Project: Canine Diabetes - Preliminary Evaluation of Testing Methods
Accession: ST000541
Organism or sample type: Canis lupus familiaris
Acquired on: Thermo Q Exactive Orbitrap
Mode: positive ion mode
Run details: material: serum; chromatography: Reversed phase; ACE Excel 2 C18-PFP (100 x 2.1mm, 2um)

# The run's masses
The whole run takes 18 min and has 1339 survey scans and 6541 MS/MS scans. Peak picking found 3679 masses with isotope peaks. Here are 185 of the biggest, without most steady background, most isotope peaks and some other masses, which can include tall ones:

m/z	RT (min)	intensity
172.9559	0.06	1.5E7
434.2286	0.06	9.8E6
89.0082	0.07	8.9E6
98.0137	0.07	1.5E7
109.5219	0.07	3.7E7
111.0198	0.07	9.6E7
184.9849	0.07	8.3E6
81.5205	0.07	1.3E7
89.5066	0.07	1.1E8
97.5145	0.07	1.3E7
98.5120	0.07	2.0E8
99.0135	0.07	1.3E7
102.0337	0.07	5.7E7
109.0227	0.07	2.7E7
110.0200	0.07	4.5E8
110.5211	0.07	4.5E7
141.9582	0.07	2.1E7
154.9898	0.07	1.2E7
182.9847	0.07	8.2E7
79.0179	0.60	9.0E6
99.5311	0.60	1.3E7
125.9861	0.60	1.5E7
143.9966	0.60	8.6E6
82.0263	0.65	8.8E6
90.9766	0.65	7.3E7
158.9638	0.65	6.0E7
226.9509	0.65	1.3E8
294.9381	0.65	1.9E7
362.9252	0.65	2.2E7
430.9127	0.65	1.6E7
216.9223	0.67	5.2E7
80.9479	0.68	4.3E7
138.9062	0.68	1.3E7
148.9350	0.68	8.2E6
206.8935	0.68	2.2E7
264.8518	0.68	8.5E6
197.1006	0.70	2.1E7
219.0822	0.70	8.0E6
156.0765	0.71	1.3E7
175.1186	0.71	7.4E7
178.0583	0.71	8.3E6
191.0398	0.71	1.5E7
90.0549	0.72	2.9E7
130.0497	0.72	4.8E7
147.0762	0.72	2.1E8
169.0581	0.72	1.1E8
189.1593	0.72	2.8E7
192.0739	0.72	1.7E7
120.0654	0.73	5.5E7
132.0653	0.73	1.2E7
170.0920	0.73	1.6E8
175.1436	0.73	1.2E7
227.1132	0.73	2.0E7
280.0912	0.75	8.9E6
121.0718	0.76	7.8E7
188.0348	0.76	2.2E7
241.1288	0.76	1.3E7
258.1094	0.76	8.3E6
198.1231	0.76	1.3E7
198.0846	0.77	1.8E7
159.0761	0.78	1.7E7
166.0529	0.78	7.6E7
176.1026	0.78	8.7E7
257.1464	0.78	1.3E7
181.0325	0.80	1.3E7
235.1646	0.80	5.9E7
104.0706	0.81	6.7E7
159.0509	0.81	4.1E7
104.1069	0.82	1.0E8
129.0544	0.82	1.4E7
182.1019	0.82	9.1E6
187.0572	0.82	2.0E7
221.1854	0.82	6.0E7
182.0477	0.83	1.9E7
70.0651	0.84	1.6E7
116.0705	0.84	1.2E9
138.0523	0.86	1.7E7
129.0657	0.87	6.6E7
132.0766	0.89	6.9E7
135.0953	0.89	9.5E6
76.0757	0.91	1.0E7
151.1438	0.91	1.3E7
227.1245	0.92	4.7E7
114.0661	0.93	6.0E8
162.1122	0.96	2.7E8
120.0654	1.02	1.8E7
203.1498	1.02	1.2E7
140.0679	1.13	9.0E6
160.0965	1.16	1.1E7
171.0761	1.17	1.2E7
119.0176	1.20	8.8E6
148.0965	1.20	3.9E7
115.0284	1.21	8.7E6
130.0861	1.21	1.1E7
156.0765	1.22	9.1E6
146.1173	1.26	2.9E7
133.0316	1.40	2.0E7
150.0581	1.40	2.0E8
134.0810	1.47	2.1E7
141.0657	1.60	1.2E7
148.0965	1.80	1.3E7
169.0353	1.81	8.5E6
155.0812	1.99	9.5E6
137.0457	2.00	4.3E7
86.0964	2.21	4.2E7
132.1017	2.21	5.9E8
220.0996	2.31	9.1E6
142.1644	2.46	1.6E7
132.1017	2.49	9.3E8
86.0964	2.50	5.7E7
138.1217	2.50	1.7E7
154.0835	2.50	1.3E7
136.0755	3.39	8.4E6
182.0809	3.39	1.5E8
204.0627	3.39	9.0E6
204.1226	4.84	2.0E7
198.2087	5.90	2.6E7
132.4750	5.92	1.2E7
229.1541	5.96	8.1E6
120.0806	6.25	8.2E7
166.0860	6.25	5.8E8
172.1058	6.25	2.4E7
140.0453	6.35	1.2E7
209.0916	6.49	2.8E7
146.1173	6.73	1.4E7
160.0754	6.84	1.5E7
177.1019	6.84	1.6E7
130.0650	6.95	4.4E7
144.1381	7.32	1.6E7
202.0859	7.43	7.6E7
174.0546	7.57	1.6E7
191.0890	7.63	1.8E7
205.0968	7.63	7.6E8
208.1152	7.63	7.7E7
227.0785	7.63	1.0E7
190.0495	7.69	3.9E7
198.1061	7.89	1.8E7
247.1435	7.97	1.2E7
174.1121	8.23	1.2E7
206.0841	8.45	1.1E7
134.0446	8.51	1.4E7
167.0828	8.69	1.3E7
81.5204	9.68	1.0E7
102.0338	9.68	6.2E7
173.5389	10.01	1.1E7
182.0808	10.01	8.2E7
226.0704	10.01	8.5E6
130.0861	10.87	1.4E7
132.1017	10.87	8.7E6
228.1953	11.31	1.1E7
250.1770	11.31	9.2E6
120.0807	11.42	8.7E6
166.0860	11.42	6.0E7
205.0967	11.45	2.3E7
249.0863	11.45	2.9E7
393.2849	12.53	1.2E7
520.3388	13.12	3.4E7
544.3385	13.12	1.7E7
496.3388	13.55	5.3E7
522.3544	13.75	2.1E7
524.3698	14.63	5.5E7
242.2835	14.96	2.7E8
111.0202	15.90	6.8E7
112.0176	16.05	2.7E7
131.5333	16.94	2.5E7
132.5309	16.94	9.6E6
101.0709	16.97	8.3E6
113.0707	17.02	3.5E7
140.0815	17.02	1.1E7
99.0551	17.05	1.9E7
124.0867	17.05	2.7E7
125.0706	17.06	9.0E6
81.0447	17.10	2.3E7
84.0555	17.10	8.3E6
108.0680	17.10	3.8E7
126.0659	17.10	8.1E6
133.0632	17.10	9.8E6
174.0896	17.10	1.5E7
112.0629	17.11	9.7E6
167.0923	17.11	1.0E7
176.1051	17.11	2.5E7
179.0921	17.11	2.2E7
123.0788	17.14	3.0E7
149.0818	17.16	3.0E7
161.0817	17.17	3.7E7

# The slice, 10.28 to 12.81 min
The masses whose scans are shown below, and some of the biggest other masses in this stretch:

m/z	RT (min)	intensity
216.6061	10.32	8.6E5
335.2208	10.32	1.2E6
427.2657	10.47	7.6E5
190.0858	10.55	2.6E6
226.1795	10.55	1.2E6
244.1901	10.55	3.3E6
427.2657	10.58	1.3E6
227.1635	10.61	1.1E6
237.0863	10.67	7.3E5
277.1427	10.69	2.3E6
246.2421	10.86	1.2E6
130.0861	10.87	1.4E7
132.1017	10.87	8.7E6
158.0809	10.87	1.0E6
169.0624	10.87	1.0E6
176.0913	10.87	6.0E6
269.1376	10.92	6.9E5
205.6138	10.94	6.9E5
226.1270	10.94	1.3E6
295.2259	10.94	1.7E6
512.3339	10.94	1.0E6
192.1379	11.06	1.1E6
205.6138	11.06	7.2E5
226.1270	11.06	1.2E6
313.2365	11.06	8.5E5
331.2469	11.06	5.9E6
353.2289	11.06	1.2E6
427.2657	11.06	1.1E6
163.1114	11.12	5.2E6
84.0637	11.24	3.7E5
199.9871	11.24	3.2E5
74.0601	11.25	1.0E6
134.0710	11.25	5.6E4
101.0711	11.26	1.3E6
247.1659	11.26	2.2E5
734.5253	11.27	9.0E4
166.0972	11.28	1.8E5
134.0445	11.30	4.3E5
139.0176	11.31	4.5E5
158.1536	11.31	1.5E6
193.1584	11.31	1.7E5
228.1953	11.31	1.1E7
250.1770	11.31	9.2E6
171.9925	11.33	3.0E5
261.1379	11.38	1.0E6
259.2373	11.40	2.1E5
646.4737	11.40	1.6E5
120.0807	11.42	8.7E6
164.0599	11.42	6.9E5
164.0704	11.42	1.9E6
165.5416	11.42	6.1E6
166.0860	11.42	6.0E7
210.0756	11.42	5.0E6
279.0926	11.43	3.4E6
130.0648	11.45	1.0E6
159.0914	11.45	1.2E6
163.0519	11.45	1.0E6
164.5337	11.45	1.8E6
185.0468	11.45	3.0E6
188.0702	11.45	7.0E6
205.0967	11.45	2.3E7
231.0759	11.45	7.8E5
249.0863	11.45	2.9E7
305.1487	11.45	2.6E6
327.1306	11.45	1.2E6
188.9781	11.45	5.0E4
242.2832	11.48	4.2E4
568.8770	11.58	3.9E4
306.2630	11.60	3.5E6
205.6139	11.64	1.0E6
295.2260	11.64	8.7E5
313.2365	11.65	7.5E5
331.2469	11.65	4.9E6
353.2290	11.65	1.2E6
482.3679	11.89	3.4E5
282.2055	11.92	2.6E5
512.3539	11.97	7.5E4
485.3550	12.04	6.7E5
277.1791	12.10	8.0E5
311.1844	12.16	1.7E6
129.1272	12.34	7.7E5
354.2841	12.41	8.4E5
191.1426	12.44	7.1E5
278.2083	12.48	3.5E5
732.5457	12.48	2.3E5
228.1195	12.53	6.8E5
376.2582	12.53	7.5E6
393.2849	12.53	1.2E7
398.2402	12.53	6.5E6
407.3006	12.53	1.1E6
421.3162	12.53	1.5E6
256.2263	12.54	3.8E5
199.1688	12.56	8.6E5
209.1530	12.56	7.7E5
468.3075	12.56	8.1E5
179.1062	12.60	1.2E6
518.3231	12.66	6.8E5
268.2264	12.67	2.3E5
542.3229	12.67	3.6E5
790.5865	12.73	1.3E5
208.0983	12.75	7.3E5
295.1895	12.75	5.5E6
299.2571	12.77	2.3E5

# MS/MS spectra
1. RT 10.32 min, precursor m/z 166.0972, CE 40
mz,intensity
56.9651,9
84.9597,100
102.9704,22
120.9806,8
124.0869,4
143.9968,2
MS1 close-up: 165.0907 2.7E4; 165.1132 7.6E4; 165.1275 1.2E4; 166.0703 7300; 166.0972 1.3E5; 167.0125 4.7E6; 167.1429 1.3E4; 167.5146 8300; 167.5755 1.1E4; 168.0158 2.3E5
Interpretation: Best ion formula, uncertain: C8H12N3O+. This spectrum alone may not be enough to confirm it. Some main peaks are unassigned, so the spectrum may be mixed.

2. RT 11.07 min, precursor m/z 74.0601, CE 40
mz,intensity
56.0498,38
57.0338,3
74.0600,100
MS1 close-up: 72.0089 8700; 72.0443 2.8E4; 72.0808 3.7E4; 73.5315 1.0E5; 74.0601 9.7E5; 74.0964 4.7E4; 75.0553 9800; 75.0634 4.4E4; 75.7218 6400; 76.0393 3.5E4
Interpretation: Tentatively Aminoacetone, CC(=O)CN (C3H7NO, [M+H]+). Confidence 0.52.
Fragment ions:
- 56.0498 C3H6N+ loss of H2O
- 57.0338 C3H5O+ loss of NH3
- 74.0600 C3H8NO+ precursor
Chance of each structure for C3H7NO [M+H]+:
- Aminoacetone, CC(=O)CN (0.52)
- something else (0.48)

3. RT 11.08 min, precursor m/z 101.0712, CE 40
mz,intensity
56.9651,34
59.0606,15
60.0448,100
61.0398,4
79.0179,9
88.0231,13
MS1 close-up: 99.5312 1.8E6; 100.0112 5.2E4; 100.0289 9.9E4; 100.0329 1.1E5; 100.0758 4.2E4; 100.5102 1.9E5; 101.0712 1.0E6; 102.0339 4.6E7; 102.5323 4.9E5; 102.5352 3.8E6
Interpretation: Best ion formula, uncertain: C4H9N2O+. Confidence 0.88.
Fragment ions:
- 59.0606 C2H7N2+ loss of C2H2O
- 60.0448 C2H6NO+ loss of C2H3N

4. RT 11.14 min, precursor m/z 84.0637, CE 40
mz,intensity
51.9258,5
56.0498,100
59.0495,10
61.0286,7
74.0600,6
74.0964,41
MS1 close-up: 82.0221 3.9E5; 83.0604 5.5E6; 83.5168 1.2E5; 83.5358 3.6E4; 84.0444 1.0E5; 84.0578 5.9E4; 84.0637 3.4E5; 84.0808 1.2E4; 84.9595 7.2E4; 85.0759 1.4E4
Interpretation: Likely formula C4H6N2 ([M+H]+, ion C4H7N2+). The selected precursor is its M+1 isotope peak. Confidence 0.89. The spectrum may be mixed.

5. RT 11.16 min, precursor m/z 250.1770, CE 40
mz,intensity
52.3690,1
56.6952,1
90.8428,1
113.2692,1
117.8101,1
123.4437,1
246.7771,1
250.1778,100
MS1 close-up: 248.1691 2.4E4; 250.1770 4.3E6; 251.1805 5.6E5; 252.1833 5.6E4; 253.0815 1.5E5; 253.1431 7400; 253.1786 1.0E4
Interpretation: The ion is C13H25NNaO2+. Another ion of the same compound would help confirm this.

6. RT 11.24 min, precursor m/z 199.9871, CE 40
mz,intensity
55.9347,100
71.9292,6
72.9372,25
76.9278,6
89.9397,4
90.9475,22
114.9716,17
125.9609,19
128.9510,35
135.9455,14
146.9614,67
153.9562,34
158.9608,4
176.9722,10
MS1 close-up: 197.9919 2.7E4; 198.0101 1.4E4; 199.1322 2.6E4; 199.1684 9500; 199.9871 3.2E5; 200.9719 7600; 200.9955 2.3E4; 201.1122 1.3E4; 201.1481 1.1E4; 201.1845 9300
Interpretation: Reads as inorganic or metal-containing ion. Confidence 0.80.

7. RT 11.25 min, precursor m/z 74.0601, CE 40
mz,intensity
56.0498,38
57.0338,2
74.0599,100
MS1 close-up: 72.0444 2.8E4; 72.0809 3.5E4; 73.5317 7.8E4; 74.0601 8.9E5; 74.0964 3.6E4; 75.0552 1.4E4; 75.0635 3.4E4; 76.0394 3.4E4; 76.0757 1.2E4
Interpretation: Tentatively Aminoacetone, CC(=O)CN (C3H7NO, [M+H]+). Confidence 0.52.
Fragment ions:
- 56.0498 C3H6N+ loss of H2O
- 57.0338 C3H5O+ loss of NH3
- 74.0599 C3H8NO+ precursor
Chance of each structure for C3H7NO [M+H]+:
- Aminoacetone, CC(=O)CN (0.52)
- something else (0.48)

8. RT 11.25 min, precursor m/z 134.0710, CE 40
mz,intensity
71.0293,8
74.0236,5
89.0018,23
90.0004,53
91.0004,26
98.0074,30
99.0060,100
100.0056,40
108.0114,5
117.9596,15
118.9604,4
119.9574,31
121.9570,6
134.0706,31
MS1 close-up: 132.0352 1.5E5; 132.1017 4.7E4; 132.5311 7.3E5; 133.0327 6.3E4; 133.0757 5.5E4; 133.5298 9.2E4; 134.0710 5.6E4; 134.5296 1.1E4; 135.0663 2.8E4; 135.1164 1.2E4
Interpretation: Best ion formula, uncertain: C7H8N3+. This spectrum alone may not be enough to confirm it. Some main peaks are unassigned, so the spectrum may be mixed. The spectrum may be mixed.

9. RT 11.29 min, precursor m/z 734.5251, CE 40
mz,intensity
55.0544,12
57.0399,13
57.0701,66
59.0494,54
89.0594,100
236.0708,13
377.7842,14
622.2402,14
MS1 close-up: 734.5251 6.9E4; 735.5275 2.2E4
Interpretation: Best ion formula, uncertain: C35H76NO14+. This spectrum alone may not be enough to confirm it. Confidence 0.74.
Fragment ions:
- 55.0544 C4H7+
- 57.0701 C4H9+
- 59.0494 C3H7O+
- 89.0594 C4H9O2+
- 236.0708 C15H10NO2+

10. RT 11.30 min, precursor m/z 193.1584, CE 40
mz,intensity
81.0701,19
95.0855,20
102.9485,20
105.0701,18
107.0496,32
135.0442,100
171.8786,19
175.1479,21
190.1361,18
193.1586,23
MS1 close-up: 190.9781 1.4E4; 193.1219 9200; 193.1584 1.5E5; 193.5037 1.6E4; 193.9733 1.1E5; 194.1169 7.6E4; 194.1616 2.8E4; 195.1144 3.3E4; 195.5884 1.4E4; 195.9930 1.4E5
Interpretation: The ion is C13H21O+.

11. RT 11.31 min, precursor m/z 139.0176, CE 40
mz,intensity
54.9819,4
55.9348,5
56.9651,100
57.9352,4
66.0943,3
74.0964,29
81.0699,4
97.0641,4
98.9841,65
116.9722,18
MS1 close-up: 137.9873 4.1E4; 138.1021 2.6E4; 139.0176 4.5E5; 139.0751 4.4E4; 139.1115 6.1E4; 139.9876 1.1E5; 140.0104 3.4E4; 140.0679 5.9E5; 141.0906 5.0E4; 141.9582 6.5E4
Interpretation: Reads as inorganic or metal-containing ion. Confidence 0.80.

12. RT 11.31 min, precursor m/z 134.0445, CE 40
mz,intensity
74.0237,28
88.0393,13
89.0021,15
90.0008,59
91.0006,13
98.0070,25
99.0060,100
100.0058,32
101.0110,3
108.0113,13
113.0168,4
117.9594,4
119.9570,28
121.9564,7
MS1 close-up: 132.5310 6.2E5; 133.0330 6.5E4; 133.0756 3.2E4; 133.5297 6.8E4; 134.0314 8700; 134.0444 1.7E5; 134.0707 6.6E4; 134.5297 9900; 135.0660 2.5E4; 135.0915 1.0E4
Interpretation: The ion is C4H8NO4+. Some main peaks are unassigned, so the spectrum may be mixed.

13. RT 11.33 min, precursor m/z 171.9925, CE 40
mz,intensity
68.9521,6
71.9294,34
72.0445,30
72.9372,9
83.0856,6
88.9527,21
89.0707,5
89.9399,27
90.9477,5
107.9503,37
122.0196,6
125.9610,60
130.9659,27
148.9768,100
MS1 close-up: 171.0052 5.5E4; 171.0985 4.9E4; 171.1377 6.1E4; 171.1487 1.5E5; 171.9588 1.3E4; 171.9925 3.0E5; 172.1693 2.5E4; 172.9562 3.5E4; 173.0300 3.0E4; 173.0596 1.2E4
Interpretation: Reads as inorganic or metal-containing ion. Confidence 0.80.

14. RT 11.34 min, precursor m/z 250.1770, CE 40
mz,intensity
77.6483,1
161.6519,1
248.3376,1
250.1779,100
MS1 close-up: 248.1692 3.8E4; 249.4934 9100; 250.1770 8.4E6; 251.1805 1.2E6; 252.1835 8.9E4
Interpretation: The ion is C13H25NNaO2+. Another ion of the same compound would help confirm this.

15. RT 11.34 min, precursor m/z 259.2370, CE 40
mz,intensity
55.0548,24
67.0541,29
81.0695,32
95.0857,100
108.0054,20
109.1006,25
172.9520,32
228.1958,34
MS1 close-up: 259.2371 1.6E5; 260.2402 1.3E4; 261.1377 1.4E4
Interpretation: Best ion formula, uncertain: C14H31N2O2+. Confidence 0.73.
Fragment ions:
- 55.0548 C4H7+
- 67.0541 C5H7+
- 81.0695 C6H9+
- 95.0857 C7H11+
- 109.1006 C8H13+
- 228.1958 C13H26NO2+ loss of CH5N

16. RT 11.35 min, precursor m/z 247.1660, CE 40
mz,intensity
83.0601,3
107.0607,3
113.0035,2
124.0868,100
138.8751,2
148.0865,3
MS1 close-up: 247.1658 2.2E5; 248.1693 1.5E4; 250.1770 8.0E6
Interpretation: Best ion formula, uncertain: C12H19N6+. Confidence 0.74.
Fragment ions:
- 124.0868 C6H10N3+

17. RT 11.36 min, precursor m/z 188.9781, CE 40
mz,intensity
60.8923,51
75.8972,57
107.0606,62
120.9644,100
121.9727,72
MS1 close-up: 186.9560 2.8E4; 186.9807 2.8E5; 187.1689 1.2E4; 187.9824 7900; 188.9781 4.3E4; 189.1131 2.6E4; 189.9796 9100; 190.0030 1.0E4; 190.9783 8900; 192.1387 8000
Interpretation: Reads as inorganic or metal-containing ion. Confidence 0.65.

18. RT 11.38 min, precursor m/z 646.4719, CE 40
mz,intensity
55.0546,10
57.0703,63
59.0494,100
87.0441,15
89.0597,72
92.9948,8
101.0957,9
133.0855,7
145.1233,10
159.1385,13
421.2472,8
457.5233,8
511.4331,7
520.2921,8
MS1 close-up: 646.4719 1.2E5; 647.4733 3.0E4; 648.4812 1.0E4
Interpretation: Best ion formula, uncertain: C31H68NO12+. This spectrum alone may not be enough to confirm it. Confidence 0.77.
Fragment ions:
- 55.0546 C4H7+
- 57.0703 C4H9+
- 59.0494 C3H7O+
- 87.0441 C4H7O2+
- 89.0597 C4H9O2+
- 101.0957 C6H13O+
- 133.0855 C6H13O3+
- 159.1385 C9H19O2+

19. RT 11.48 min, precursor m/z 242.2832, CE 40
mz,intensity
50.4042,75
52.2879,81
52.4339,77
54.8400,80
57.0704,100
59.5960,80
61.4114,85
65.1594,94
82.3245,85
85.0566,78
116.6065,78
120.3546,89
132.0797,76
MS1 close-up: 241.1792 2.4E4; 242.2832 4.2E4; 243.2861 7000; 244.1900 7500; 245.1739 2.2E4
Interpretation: Best ion formula, uncertain: C16H36N+. Some main peaks are unassigned, so the spectrum may be mixed.

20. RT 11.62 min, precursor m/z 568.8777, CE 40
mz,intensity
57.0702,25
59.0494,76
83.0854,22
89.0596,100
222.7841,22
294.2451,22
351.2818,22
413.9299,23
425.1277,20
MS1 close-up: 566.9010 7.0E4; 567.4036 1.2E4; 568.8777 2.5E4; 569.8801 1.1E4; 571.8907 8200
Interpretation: No confident formula. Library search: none.

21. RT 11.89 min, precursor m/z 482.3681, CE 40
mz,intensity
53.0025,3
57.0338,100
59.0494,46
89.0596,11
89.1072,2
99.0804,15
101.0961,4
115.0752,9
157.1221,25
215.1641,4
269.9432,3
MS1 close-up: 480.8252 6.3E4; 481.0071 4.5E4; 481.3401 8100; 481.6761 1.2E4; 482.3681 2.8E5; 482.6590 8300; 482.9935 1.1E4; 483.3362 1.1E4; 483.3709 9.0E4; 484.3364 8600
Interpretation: Likely formula C24H48O8 ([M+NH4]+, ion C24H52NO8+). Confidence 0.85.
Fragment ions:
- 57.0338 C3H5O+
- 59.0494 C3H7O+
- 89.0596 C4H9O2+
- 99.0804 C6H11O+
- 115.0752 C6H11O2+
- 157.1221 C9H17O2+
- 215.1641 C12H23O3+
Chance of each structure for C24H48O8 [M+NH4]+:
- C=CCOCC(C)OCC(C)OCC(C)OCC(C)OCC(C)OCC(C)OCC(C)O (in silico) (0.22)
- something else (0.78)

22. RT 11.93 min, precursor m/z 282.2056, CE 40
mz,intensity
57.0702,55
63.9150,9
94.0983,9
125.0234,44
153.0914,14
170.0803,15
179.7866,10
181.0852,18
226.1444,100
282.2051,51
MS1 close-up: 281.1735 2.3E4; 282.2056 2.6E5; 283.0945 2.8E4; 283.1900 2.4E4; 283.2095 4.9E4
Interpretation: Likely formula C16H27NO3 ([M+H]+, ion C16H28NO3+). Confidence 0.94.
Fragment ions:
- 57.0702 C4H9+
- 125.0234 C6H5O3+
- 153.0914 C9H13O2+
- 170.0803 C8H12NO3+
- 181.0852 C10H13O3+
- 226.1444 C12H20NO3+ loss of C4H8
- 282.2051 C16H28NO3+ precursor

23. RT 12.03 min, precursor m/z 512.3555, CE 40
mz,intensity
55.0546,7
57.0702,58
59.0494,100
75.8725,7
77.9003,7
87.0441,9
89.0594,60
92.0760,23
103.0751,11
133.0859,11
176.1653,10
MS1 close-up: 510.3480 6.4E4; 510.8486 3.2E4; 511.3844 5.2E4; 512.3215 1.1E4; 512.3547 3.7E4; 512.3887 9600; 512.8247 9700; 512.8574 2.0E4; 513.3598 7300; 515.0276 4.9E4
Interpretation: Formula candidates: C28H50NO7+, score 0.41. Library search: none. The spectrum may be mixed.

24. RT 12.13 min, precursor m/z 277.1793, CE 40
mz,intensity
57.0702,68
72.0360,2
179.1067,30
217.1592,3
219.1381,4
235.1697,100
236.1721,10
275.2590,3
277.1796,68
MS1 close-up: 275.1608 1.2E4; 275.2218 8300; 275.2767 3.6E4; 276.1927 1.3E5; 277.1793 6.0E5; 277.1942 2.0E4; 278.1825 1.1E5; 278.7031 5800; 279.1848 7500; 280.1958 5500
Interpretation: The ion is C17H25O3+. Confidence 0.99.
Fragment ions:
- 57.0702 C4H9+
- 179.1067 C11H15O2+ loss of C6H10O
- 235.1697 C15H23O2+ loss of C2H2O
- 277.1796 C17H25O3+ precursor

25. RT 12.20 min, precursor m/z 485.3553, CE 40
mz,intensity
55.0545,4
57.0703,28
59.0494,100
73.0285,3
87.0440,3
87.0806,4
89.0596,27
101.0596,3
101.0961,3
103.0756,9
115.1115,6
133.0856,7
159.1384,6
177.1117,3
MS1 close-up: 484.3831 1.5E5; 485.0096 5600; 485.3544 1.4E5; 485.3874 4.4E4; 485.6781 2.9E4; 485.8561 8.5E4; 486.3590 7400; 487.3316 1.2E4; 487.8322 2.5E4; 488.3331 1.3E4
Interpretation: No confident formula. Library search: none. The spectrum may be mixed.

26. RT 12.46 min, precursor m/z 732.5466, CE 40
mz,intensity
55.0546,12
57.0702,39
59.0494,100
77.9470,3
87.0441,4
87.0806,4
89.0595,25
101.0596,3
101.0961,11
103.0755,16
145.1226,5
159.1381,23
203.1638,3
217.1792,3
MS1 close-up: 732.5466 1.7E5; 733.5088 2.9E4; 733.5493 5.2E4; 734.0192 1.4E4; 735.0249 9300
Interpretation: Likely formula C36H74O13 ([M+NH4]+, ion C36H78NO13+). Confidence 0.92.
Fragment ions:
- 55.0546 C4H7+
- 57.0702 C4H9+
- 59.0494 C3H7O+
- 87.0806 C5H11O+
- 89.0595 C4H9O2+
- 101.0961 C6H13O+
- 103.0755 C5H11O2+
- 145.1226 C8H17O2+
- 159.1381 C9H19O2+

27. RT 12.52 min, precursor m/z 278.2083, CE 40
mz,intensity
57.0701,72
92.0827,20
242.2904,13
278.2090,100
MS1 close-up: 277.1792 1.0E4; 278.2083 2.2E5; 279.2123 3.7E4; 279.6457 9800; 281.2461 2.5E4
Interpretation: The ion is C15H29NNaO2+. Another ion of the same compound would help confirm this. Confidence 0.98.
Fragment ions:
- 57.0701 C4H9+
- 278.2090 C15H29NNaO2+ precursor

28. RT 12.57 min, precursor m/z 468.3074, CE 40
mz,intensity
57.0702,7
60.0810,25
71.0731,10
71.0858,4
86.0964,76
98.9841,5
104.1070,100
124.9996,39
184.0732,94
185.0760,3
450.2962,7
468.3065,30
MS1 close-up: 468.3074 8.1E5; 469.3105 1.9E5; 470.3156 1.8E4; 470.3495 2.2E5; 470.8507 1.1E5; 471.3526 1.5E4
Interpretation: Level 3: LPC 14:0 | C22H46NO7P | [M+H]+. The spectrum gives chain length, not branching or attachment site.
Fragment ions:
- 57.0702 C4H9+
- 60.0810 C3H10N+
- 71.0858 C5H11+
- 86.0964 C5H12N+
- 98.9841 H4O4P+
- 104.1070 C5H14NO+
- 124.9996 C2H6O4P+
- 184.0732 C5H15NO4P+
- 450.2962 C22H45NO6P+ loss of H2O
- 468.3065 C22H47NO7P+ precursor

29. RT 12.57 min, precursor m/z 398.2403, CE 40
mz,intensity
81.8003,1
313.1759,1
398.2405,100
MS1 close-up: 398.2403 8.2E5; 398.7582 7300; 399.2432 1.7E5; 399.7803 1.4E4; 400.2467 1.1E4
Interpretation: Tentatively CC(C)(C)C(=O)Nc1cc(NC(=O)C(C)(C)C)cc(NC(=O)C(C)(C)C)c1 (C21H33N3O3, [M+Na]+). Confidence 0.61. Class: Benzene and substituted derivatives. Another ion of the same compound would help confirm this.
Fragment ions:
- 313.1759 C16H24N3NaO2+•
- 398.2405 C21H33N3NaO3+ precursor

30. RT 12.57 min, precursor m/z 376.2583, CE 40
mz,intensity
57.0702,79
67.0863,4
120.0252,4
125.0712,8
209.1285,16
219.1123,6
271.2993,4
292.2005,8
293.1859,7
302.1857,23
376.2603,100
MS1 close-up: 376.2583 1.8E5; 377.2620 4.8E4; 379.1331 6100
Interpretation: Comes out with scan 29, and together they fit one molecule, C21H33N3O3, as [M+Na]+ there and [M+H]+ here. That would make the ion C21H34N3O3+.
Fragment ions:
- 57.0702 C4H9+
- 125.0712 C6H9N2O+
- 209.1285 C11H17N2O2+
- 219.1123 C12H15N2O2+
- 293.1859 C16H25N2O3+ loss of C5H9N
- 302.1857 C17H24N3O2+ loss of C4H10O
- 376.2603 C21H34N3O3+ precursor

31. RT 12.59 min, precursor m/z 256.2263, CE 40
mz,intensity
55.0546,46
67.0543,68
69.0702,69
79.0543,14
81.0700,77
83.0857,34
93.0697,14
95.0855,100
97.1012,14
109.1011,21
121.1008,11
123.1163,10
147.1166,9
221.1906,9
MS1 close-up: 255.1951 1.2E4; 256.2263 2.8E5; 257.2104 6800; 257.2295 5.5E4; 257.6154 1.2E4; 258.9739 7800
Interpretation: Likely formula C15H26O2 ([M+NH4]+, ion C15H30NO2+). Confidence 0.84.
Fragment ions:
- 55.0546 C4H7+
- 67.0543 C5H7+
- 69.0702 C5H9+
- 79.0543 C6H7+
- 81.0700 C6H9+
- 83.0857 C6H11+
- 93.0697 C7H9+
- 95.0855 C7H11+
- 97.1012 C7H13+
- 109.1011 C8H13+
- 121.1008 C9H13+
- 123.1163 C9H15+
- 221.1906 C15H25O+ loss of H2O + NH3

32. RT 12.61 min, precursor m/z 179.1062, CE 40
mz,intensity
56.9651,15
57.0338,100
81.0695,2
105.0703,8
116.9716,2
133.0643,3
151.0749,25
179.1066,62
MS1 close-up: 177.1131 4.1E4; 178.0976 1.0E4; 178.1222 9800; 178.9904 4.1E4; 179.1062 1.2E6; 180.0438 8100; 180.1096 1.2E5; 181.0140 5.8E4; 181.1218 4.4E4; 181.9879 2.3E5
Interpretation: The ion is C11H15O2+. Confidence 1.00.
Fragment ions:
- 57.0338 C3H5O+
- 105.0703 C8H9+ loss of C3H6O2
- 151.0749 C9H11O2+ loss of C2H4
- 179.1066 C11H15O2+ precursor

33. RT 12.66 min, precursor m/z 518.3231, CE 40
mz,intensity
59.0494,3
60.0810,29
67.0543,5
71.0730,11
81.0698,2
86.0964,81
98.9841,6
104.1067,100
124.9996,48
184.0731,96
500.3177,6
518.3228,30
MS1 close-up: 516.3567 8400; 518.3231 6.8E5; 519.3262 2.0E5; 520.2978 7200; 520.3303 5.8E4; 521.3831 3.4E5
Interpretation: Lipid: LPC 18:3 (C26H48NO7P, [M+H]+).
Fragment ions:
- 60.0810 C3H10N+
- 67.0543 C5H7+
- 86.0964 C5H12N+
- 98.9841 H4O4P+
- 104.1067 C5H14NO+
- 124.9996 C2H6O4P+
- 184.0731 C5H15NO4P+
- 518.3228 C26H49NO7P+ precursor

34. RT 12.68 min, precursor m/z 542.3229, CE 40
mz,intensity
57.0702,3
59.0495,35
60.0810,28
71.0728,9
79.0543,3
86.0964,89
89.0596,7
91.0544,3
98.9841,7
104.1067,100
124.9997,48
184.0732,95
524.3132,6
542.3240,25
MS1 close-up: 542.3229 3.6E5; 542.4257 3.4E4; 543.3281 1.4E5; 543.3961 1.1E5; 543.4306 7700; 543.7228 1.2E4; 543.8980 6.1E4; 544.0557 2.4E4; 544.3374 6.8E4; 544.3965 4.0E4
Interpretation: Level 3: LPC 20:5 | C28H48NO7P | [M+H]+.
Fragment ions:
- 59.0495 C3H7O+
- 60.0810 C3H10N+
- 86.0964 C5H12N+
- 98.9841 H4O4P+
- 104.1067 C5H14NO+
- 124.9997 C2H6O4P+
- 184.0732 C5H15NO4P+
- 524.3132 C28H47NO6P+ loss of H2O
- 542.3240 C28H49NO7P+ precursor

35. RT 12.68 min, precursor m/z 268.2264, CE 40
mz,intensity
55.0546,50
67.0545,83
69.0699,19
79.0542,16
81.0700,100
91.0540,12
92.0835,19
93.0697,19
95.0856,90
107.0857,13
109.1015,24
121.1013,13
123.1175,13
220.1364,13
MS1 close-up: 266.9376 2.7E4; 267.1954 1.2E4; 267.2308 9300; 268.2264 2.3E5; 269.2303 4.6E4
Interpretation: The ion is C16H30NO2+. Confidence 0.98.
Fragment ions:
- 55.0546 C4H7+
- 67.0545 C5H7+
- 69.0699 C5H9+
- 79.0542 C6H7+
- 81.0700 C6H9+
- 91.0540 C7H7+
- 93.0697 C7H9+
- 95.0856 C7H11+
- 107.0857 C8H11+
- 109.1015 C8H13+
- 121.1013 C9H13+
- 123.1175 C9H15+

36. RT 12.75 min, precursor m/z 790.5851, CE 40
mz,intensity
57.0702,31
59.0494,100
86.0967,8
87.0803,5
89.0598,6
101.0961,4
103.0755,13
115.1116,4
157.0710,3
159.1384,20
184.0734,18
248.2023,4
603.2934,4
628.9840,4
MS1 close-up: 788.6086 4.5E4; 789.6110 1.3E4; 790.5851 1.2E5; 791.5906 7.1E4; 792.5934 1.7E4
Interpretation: No confident formula. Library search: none.

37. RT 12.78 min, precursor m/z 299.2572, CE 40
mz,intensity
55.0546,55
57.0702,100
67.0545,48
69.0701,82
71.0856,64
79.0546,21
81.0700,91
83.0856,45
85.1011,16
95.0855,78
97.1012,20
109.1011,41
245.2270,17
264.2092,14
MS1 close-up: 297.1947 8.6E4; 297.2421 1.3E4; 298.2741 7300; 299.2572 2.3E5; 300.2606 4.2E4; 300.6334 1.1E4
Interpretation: The ion is C18H35O3+. Confidence 1.00.
Fragment ions:
- 55.0546 C4H7+
- 57.0702 C4H9+
- 67.0545 C5H7+
- 69.0701 C5H9+
- 71.0856 C5H11+
- 79.0546 C6H7+
- 81.0700 C6H9+
- 83.0856 C6H11+
- 85.1011 C6H13+
- 95.0855 C7H11+
- 97.1012 C7H13+
- 109.1011 C8H13+
- 245.2270 C18H29+ loss of 3 H2O

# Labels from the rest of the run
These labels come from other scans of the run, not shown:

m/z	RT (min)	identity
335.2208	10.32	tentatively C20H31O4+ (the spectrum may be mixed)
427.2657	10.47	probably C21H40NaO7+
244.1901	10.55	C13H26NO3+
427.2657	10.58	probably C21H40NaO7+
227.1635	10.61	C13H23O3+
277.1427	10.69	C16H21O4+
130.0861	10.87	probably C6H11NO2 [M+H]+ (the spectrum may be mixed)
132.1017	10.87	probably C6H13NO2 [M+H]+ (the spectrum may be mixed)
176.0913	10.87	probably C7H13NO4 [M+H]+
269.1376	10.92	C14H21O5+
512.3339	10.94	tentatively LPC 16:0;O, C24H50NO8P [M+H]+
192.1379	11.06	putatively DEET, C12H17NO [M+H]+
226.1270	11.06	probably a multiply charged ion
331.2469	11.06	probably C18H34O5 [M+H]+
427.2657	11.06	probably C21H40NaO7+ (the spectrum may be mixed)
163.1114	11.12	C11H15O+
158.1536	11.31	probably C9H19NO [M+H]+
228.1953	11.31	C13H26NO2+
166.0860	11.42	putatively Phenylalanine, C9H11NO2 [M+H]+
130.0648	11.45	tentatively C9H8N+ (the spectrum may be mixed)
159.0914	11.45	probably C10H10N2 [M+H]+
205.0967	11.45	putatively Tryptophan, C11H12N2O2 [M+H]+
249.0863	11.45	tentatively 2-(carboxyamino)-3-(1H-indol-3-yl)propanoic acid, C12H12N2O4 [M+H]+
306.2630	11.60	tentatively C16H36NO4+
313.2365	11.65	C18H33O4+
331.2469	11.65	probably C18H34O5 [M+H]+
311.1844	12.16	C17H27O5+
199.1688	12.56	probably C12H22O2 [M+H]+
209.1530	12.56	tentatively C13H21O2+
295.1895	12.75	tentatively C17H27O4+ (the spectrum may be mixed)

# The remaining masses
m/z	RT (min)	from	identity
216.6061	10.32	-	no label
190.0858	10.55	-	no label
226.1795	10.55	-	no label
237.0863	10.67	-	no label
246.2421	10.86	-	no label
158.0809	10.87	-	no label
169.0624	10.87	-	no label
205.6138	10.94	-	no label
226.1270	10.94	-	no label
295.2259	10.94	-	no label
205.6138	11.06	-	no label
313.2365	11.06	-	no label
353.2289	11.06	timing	probably [M+Na]+ of the molecule that gives 331.2469 (C18H34O5)
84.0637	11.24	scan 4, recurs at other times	perhaps an isotope peak of C4H7N2+ (perhaps background, or a peak's tail)
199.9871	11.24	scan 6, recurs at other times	probably an inorganic or metal-containing ion (perhaps background, or a peak's tail)
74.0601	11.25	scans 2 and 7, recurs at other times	tentatively Aminoacetone, C3H7NO [M+H]+ (perhaps background, or a peak's tail)
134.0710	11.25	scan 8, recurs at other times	tentatively C7H8N3+ (the spectrum may be mixed) (perhaps background, or a peak's tail)
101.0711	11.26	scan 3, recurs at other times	tentatively C4H9N2O+ (perhaps background, or a peak's tail)
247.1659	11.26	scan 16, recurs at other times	tentatively C12H19N6+ (perhaps background, or a peak's tail)
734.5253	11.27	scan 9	tentatively C35H76NO14+
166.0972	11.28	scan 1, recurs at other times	tentatively C8H12N3O+ (the spectrum may be mixed) (perhaps background, or a peak's tail)
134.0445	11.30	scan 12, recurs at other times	probably C4H8NO4+ (the spectrum may be mixed) (perhaps background, or a peak's tail)
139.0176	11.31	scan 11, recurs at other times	probably an inorganic or metal-containing ion (perhaps background, or a peak's tail)
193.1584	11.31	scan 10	probably C13H21O+
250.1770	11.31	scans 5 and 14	probably C13H25NNaO2+
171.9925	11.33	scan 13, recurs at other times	probably an inorganic or metal-containing ion (perhaps background, or a peak's tail)
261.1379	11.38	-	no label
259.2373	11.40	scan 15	tentatively C14H31N2O2+
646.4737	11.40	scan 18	tentatively C31H68NO12+
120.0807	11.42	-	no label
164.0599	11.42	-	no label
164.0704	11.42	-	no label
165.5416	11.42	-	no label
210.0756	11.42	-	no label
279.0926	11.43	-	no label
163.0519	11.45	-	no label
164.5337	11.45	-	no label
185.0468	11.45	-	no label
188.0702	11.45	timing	probably [M+H-NH3]+ of the molecule that gives 205.0967 (putatively Tryptophan)
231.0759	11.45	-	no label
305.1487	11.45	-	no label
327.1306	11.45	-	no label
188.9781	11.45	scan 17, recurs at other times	probably an inorganic or metal-containing ion (perhaps background, or a peak's tail)
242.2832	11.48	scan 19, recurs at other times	tentatively C16H36N+ (the spectrum may be mixed) (perhaps background, or a peak's tail)
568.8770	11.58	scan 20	no label
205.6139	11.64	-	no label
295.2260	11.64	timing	probably [M+H-2H2O]+ of the molecule that gives 331.2469 (C18H34O5)
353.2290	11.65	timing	probably [M+Na]+ of the molecule that gives 331.2469 (C18H34O5)
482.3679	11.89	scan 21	probably C24H48O8 [M+NH4]+
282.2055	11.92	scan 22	probably C16H27NO3 [M+H]+
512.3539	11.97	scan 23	no label
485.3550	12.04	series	likely a PEG-type polymer or detergent, in a series with steps of C2H4O
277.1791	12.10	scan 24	C17H25O3+
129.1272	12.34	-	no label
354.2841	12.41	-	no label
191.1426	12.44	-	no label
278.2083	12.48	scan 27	probably C15H29NNaO2+
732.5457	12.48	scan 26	probably C36H74O13 [M+NH4]+
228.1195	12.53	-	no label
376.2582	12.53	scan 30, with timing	probably [M+H]+ of the molecule that gives 398.2402 (C21H33N3O3), usually a lab contaminant
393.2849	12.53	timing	probably [M+NH4]+ of the molecule that gives 398.2402 (C21H33N3O3), usually a lab contaminant
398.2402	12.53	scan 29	tentatively CC(C)(C)C(=O)Nc1cc(NC(=O)C(C)(C)C)cc(NC(=O)C(C)(C)C)c1, C21H33N3O3 [M+Na]+, usually a lab contaminant
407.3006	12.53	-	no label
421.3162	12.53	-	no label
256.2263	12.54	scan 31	probably C15H26O2 [M+NH4]+
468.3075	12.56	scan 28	LPC 14:0, C22H46NO7P [M+H]+
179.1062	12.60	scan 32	C11H15O2+
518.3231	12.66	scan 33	LPC 18:3, C26H48NO7P [M+H]+
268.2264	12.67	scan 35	C16H30NO2+
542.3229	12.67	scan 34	LPC 20:5, C28H48NO7P [M+H]+
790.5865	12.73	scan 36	no label
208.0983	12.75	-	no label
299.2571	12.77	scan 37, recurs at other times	C18H35O3+ (perhaps background, or a peak's tail)

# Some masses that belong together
- At 11.06 min, 2 masses probably come from one molecule, C18H34O5: 331.2469 [M+H]+ and 353.2289 [M+Na]+.
- At 11.45 min, 2 masses probably come from one molecule, putatively Tryptophan (C11H12N2O2): 205.0967 [M+H]+ and 188.0702 [M+H-NH3]+.
- At 11.65 min, 3 masses probably come from one molecule, C18H34O5: 331.2469 [M+H]+, 353.2290 [M+Na]+ and 295.2260 [M+H-2H2O]+.
- At 12.53 min, 3 masses probably come from one molecule, tentatively CC(C)(C)C(=O)Nc1cc(NC(=O)C(C)(C)C)cc(NC(=O)C(C)(C)C)c1 (C21H33N3O3), usually a lab contaminant: 398.2402 [M+Na]+, 376.2582 [M+H]+ and 393.2849 [M+NH4]+.